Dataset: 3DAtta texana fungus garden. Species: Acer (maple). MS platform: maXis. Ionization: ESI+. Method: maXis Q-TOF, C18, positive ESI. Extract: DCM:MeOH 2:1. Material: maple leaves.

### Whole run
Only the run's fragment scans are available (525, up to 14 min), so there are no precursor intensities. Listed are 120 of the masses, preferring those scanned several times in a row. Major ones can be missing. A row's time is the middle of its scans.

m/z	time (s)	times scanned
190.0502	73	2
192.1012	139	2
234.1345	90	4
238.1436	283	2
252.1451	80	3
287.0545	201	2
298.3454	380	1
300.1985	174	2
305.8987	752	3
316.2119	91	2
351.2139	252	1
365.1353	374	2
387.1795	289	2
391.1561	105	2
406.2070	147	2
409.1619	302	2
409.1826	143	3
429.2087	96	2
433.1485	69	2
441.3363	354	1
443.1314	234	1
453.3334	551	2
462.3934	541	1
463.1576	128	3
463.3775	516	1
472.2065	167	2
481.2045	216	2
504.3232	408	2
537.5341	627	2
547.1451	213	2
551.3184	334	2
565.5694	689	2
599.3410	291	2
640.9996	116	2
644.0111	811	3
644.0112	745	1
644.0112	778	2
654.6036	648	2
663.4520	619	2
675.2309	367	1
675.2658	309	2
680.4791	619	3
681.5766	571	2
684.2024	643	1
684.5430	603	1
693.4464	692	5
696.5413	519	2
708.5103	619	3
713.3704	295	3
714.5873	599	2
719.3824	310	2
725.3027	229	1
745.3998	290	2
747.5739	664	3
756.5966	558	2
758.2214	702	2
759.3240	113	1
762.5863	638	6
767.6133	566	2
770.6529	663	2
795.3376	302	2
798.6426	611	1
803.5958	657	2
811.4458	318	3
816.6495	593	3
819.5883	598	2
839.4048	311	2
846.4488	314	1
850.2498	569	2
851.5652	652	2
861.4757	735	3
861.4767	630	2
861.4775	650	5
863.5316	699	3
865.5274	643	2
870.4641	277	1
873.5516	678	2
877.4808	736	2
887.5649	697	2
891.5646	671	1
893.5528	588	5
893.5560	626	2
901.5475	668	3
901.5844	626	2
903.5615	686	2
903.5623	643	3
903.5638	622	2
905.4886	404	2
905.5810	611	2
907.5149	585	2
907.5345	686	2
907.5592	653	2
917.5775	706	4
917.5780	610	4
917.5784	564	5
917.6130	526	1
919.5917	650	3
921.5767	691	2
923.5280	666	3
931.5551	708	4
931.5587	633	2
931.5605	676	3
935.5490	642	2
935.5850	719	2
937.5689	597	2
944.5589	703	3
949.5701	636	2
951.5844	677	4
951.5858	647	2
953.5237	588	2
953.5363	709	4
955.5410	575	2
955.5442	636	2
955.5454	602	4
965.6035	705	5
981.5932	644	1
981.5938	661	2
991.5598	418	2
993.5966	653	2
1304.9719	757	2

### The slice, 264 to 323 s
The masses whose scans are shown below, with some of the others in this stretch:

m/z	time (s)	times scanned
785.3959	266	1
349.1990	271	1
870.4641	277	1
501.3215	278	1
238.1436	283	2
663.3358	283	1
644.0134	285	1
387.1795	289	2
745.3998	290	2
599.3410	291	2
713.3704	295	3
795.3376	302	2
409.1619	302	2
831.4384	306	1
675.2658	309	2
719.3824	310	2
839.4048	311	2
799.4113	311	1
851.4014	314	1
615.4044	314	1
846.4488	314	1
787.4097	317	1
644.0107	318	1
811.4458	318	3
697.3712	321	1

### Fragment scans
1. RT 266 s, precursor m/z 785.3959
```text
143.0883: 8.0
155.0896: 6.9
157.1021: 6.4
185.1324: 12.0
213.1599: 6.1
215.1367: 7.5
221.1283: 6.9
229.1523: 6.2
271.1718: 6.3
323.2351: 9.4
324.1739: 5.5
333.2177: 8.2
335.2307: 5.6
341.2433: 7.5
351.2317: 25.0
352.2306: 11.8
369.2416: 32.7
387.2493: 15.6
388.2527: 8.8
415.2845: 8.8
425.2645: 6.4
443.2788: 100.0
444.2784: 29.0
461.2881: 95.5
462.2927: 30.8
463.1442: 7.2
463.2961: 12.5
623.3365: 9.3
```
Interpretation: Likely formula C39H60O16 ([M+H]+, ion C39H61O16+). Confidence 0.82.
Annotated peaks:
m/z 463.1442 C19H27O13+
m/z 461.2881 C27H41O6+
m/z 443.2788 C27H39O5+
m/z 415.2845 C26H39O4+
m/z 369.2416 C24H33O3+
m/z 351.2317 C24H31O2+
m/z 323.2351 C23H31O+
m/z 185.1324 C14H17+

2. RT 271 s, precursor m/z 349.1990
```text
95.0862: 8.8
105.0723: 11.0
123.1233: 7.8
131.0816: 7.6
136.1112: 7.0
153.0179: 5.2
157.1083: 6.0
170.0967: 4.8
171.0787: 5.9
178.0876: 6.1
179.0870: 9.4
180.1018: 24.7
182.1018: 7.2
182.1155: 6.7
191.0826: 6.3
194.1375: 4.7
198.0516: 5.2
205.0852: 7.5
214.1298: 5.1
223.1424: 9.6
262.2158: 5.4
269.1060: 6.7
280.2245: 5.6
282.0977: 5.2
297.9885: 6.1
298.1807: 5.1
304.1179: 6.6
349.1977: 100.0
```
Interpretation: Small ions: 170.0967 C12H12N+, 136.1112 C9H14N+, 95.0862 C7H11+. No formula scored well. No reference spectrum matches.

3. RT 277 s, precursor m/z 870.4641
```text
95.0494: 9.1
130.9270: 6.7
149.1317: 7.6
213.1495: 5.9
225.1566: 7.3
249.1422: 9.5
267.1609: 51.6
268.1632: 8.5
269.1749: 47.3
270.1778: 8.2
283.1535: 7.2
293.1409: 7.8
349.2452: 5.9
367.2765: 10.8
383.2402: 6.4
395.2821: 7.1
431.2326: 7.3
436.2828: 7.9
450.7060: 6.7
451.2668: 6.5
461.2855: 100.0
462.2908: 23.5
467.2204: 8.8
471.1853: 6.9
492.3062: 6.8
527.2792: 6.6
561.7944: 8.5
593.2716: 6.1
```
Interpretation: Small ions: 149.1317 C11H17+, 95.0494 C6H7O+. No formula scored well. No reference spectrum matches.

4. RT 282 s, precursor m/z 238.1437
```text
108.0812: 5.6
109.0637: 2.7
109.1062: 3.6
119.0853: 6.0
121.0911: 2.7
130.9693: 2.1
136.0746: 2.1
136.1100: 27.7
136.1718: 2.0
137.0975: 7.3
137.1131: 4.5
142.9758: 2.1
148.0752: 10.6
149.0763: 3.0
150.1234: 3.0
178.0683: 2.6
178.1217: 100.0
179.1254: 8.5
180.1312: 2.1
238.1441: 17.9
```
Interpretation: Likely formula C13H19NO3 ([M+H]+, ion C13H20NO3+). A better scan would help confirm this. Confidence 0.83.
Annotated peaks:
m/z 238.1441 precursor
m/z 178.1217 C11H16NO+ (C2H4O2 lost)
m/z 148.0752 C9H10NO+ (C4H10O2 lost)
m/z 119.0853 C9H11+
m/z 108.0812 C7H10N+

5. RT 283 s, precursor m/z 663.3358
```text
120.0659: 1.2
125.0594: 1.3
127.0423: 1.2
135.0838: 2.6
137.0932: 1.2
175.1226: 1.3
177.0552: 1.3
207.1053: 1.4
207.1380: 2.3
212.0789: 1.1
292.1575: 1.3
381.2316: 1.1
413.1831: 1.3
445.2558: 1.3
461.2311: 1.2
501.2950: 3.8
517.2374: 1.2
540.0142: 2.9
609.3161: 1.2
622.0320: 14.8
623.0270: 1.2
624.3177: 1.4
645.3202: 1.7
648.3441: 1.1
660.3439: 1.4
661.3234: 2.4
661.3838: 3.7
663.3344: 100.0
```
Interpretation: Small ions: 120.0659 C4H10NO3+. No formula scored well. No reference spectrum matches.

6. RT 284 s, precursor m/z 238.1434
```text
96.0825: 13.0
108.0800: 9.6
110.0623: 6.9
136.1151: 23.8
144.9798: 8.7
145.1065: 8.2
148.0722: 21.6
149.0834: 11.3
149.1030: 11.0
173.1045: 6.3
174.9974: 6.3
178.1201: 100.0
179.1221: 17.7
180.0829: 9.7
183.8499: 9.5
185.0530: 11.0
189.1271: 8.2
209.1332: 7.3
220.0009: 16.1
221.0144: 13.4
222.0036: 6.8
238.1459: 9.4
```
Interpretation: Composition C13H20NO3+; not identified further. A better scan would help confirm this. Some main peaks are unassigned, so the spectrum may be mixed.

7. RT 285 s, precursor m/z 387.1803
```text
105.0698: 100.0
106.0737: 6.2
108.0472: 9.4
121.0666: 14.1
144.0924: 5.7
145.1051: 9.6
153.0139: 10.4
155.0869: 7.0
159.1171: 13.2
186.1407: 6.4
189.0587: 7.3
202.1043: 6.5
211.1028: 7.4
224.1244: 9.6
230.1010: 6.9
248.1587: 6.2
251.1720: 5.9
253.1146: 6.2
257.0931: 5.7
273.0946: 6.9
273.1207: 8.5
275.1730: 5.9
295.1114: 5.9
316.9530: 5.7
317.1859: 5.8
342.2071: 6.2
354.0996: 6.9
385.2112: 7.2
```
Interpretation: Tentative composition C22H27O6+. Confidence 0.57.
Structure candidates for C22H26O6 [M+H]+, most likely first:
Cc1ccc(C2OC3COC(c4ccc(C)cc4)OC3C(C(O)CO)O2)cc1: 0.50
other: 0.50
Annotated peaks:
m/z 159.1171 C12H15+
m/z 105.0698 C8H9+

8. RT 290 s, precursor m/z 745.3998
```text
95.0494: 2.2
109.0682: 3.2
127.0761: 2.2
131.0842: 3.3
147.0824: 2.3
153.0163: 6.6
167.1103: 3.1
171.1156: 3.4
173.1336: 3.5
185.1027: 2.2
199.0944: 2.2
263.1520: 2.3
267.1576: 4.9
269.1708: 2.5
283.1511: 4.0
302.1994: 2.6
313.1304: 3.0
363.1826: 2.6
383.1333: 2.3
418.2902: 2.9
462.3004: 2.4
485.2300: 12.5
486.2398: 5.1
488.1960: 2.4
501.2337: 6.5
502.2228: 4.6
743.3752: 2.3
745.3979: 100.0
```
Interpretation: Small ions: 127.0761 C7H11O2+, 95.0494 C6H7O+. No formula scored well. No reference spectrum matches.

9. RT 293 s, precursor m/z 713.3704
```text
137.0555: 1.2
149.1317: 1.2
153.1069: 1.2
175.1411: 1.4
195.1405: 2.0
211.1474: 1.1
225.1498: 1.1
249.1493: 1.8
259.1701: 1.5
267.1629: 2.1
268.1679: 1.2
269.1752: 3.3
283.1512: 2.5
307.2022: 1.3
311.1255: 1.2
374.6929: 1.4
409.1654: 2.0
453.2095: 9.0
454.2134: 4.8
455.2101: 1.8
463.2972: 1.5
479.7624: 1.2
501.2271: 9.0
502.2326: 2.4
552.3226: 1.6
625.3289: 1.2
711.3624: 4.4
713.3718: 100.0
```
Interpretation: Small ions: 149.1317 C11H17+. No formula scored well. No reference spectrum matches.

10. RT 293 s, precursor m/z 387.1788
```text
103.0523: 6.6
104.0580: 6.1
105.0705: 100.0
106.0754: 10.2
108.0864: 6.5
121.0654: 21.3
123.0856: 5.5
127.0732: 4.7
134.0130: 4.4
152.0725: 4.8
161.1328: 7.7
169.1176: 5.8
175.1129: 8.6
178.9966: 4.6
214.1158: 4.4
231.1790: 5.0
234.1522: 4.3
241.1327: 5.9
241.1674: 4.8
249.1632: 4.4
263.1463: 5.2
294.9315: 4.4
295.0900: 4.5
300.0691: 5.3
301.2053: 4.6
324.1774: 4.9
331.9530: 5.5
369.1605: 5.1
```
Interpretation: Tentatively Cc1ccc(C2OC3COC(c4ccc(C)cc4)OC3C(C(O)CO)O2)cc1 (C22H26O6, [M+H]+). Confidence 0.58.
Structure candidates for C22H26O6 [M+H]+, most likely first:
Cc1ccc(C2OC3COC(c4ccc(C)cc4)OC3C(C(O)CO)O2)cc1: 0.58
other: 0.42
Annotated peaks:
m/z 249.1632 C19H21+
m/z 161.1328 C12H17+
m/z 121.0654 C8H9O+
m/z 105.0705 C8H9+

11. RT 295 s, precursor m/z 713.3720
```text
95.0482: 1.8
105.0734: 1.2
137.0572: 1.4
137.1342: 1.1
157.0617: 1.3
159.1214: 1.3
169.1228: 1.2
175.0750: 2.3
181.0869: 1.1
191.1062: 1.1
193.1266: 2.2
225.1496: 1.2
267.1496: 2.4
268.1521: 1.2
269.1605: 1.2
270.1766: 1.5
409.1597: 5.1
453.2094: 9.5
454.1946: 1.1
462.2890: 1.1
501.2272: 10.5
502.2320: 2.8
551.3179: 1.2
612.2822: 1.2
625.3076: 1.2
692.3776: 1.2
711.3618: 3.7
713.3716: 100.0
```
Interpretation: Neutral losses: C6H10O5 to 551.3179. Small ions: 169.1228 C10H17O2+. No formula scored well. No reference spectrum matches.

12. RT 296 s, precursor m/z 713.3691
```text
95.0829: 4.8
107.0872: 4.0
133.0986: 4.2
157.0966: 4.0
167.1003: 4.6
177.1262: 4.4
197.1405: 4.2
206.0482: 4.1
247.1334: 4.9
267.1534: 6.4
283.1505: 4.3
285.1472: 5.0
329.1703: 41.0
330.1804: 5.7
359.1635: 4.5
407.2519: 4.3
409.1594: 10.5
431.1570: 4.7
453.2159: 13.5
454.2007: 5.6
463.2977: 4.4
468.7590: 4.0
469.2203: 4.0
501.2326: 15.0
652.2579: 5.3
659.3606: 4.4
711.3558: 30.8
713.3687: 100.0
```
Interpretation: No formula scored well. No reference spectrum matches.

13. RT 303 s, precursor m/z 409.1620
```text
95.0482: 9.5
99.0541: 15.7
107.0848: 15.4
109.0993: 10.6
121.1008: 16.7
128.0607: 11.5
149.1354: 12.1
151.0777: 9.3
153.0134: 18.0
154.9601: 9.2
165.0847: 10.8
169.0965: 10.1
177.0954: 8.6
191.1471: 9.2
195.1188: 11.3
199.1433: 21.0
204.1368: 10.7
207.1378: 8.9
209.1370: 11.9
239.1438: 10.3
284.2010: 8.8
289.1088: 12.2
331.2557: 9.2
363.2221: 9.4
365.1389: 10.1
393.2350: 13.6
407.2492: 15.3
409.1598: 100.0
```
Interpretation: Tentative composition C22H26NaO6+.

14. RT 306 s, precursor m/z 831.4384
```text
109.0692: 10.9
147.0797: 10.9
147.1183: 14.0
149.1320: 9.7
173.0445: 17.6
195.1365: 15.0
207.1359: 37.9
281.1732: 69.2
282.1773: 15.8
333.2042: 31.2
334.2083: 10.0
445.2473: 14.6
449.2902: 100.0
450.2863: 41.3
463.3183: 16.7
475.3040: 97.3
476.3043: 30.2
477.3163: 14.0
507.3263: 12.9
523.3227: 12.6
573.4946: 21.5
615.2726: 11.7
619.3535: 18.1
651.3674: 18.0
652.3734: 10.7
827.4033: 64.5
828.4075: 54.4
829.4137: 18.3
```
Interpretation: Small ions: 149.1320 C11H17+. No formula scored well. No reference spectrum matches.

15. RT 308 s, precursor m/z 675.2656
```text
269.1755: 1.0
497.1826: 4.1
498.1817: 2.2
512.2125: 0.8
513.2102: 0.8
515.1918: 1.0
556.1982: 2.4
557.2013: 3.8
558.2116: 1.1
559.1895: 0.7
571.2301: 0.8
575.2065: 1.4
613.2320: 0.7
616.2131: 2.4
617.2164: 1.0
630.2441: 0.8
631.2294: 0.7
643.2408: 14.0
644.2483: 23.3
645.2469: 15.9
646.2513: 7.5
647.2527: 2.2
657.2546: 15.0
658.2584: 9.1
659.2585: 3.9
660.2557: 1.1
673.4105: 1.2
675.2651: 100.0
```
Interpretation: Neutral losses: H2O to 657.2546, CH4O to 643.2408. Formula candidates: C35H39N4O10+ 0.17. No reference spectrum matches.

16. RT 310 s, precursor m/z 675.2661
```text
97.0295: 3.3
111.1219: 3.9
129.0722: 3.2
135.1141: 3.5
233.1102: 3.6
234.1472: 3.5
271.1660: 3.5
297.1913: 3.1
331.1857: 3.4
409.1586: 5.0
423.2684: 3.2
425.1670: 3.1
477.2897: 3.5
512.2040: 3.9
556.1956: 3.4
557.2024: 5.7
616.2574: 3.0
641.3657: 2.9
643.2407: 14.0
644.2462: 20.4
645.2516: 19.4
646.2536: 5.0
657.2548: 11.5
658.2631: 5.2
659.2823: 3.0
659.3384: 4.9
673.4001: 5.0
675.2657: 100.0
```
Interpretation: Neutral losses: H2O to 657.2548, CH4O to 643.2407. No formula scored well. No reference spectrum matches.

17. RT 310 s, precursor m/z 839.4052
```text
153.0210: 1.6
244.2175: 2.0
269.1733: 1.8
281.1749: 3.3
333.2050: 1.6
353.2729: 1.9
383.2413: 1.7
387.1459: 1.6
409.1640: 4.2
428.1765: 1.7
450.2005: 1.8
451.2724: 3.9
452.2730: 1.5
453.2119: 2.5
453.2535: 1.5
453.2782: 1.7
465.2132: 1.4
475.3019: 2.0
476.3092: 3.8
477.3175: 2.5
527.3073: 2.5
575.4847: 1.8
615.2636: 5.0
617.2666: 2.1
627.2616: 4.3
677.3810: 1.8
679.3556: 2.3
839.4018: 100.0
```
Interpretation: No formula scored well. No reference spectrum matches.

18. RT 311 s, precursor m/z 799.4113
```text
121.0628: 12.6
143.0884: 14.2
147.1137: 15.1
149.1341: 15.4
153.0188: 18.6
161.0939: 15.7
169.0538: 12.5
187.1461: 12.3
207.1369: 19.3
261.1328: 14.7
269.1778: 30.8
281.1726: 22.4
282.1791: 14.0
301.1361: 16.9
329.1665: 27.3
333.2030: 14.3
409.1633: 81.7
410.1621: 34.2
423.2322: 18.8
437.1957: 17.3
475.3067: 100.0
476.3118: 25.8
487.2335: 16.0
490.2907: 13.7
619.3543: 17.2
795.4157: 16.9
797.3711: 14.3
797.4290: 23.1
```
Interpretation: Neutral losses: C12H20O10 to 475.3067. No formula scored well. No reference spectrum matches.

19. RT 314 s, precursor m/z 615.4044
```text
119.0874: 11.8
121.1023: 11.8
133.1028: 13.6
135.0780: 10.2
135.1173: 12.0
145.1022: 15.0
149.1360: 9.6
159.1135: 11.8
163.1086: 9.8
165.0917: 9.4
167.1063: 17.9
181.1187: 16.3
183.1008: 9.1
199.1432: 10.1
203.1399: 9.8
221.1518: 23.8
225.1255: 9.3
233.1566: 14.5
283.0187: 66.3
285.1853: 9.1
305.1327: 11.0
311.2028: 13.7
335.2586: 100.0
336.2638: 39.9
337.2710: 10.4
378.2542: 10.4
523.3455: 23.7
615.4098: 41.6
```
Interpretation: Small ions: 165.0917 C10H13O2+, 135.1173 C10H15+. No formula scored well. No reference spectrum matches.

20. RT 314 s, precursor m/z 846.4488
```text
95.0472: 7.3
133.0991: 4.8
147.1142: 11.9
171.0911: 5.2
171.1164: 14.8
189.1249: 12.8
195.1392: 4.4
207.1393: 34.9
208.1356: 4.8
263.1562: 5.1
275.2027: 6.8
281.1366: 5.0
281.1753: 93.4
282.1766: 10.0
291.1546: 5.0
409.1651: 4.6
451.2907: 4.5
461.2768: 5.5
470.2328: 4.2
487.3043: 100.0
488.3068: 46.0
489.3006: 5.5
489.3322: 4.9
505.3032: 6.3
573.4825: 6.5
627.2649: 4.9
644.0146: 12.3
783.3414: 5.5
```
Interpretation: Tentative composition C41H68NO17+. Confidence 0.62.
Annotated peaks:
m/z 627.2649 C30H43O14+
m/z 487.3043 C29H43O6+
m/z 451.2907 C22H43O9+
m/z 409.1651 C24H25O6+
m/z 281.1753 C16H25O4+
m/z 281.1366 C15H21O5+
m/z 171.1164 C13H15+

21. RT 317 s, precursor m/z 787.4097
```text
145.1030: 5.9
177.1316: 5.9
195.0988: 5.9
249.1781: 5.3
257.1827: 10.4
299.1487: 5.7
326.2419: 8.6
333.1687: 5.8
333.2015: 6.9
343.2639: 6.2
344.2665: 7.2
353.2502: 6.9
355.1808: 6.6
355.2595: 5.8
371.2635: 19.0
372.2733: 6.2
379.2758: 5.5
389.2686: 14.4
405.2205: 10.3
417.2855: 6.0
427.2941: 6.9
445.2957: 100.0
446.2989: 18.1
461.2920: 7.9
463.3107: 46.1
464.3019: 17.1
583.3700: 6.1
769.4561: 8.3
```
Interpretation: Tentative composition C39H63O16+. Confidence 0.57. Class: Steroids and steroid derivatives.
Structure candidates for C39H64O17 [M+H-H2O]+, most likely first:
CC(C)(O)CCC(OC1OC(CO)C(O)C(O)C1O)C(C)(O)C1CCC2(O)C3=CC(=O)C4CC(OC5OC(CO)C(O)C(O)C5O)C(O)CC4(C)C3CCC12C: 0.20
other: 0.80
Annotated peaks:
m/z 583.3700 C28H55O12+
m/z 461.2920 C27H41O6+
m/z 445.2957 C27H41O5+
m/z 417.2855 C22H41O7+
m/z 405.2205 C30H29O+
m/z 389.2686 C24H37O4+
m/z 343.2639 C23H35O2+
m/z 333.1687 C19H25O5+
m/z 299.1487 C15H23O6+

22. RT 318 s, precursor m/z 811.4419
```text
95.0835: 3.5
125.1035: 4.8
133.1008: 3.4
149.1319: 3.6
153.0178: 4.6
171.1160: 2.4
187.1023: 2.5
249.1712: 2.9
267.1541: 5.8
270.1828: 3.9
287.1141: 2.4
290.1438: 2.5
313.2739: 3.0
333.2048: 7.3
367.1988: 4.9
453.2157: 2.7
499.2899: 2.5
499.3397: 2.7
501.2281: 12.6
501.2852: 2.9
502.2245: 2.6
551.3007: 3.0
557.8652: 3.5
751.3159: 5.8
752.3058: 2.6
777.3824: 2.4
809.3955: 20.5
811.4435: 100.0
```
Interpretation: Small ions: 171.1160 C13H15+, 149.1319 C11H17+, 133.1008 C10H13+. No formula scored well. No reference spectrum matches.

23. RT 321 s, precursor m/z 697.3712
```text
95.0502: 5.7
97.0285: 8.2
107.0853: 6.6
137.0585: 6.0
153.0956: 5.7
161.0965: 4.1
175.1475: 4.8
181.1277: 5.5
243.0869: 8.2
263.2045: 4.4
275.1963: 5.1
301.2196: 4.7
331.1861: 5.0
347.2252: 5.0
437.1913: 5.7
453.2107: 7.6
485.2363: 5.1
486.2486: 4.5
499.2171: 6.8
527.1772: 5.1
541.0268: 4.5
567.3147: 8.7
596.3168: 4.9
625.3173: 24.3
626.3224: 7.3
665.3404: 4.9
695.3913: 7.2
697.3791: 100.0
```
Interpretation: Small ions: 107.0853 C8H11+, 97.0285 C5H5O2+. No formula scored well. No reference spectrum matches.

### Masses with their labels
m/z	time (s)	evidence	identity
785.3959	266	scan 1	probably C39H60O16 [M+H]+
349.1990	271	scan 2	unlabelled
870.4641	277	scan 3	unlabelled
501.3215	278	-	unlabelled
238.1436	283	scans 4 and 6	probably C13H19NO3 [M+H]+
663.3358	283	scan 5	unlabelled
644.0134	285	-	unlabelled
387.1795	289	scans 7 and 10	tentatively Cc1ccc(C2OC3COC(c4ccc(C)cc4)OC3C(C(O)CO)O2)cc1, C22H26O6 [M+H]+
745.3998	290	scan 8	unlabelled
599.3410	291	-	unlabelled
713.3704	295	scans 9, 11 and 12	unlabelled
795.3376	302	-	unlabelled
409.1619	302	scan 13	tentatively C22H26NaO6+
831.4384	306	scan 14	unlabelled
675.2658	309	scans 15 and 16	unlabelled
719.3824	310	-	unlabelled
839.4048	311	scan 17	unlabelled
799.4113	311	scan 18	unlabelled
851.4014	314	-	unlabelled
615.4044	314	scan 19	unlabelled
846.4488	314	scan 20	tentatively C41H68NO17+
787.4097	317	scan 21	tentatively C39H63O16+
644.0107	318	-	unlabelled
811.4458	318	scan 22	unlabelled
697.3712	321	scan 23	unlabelled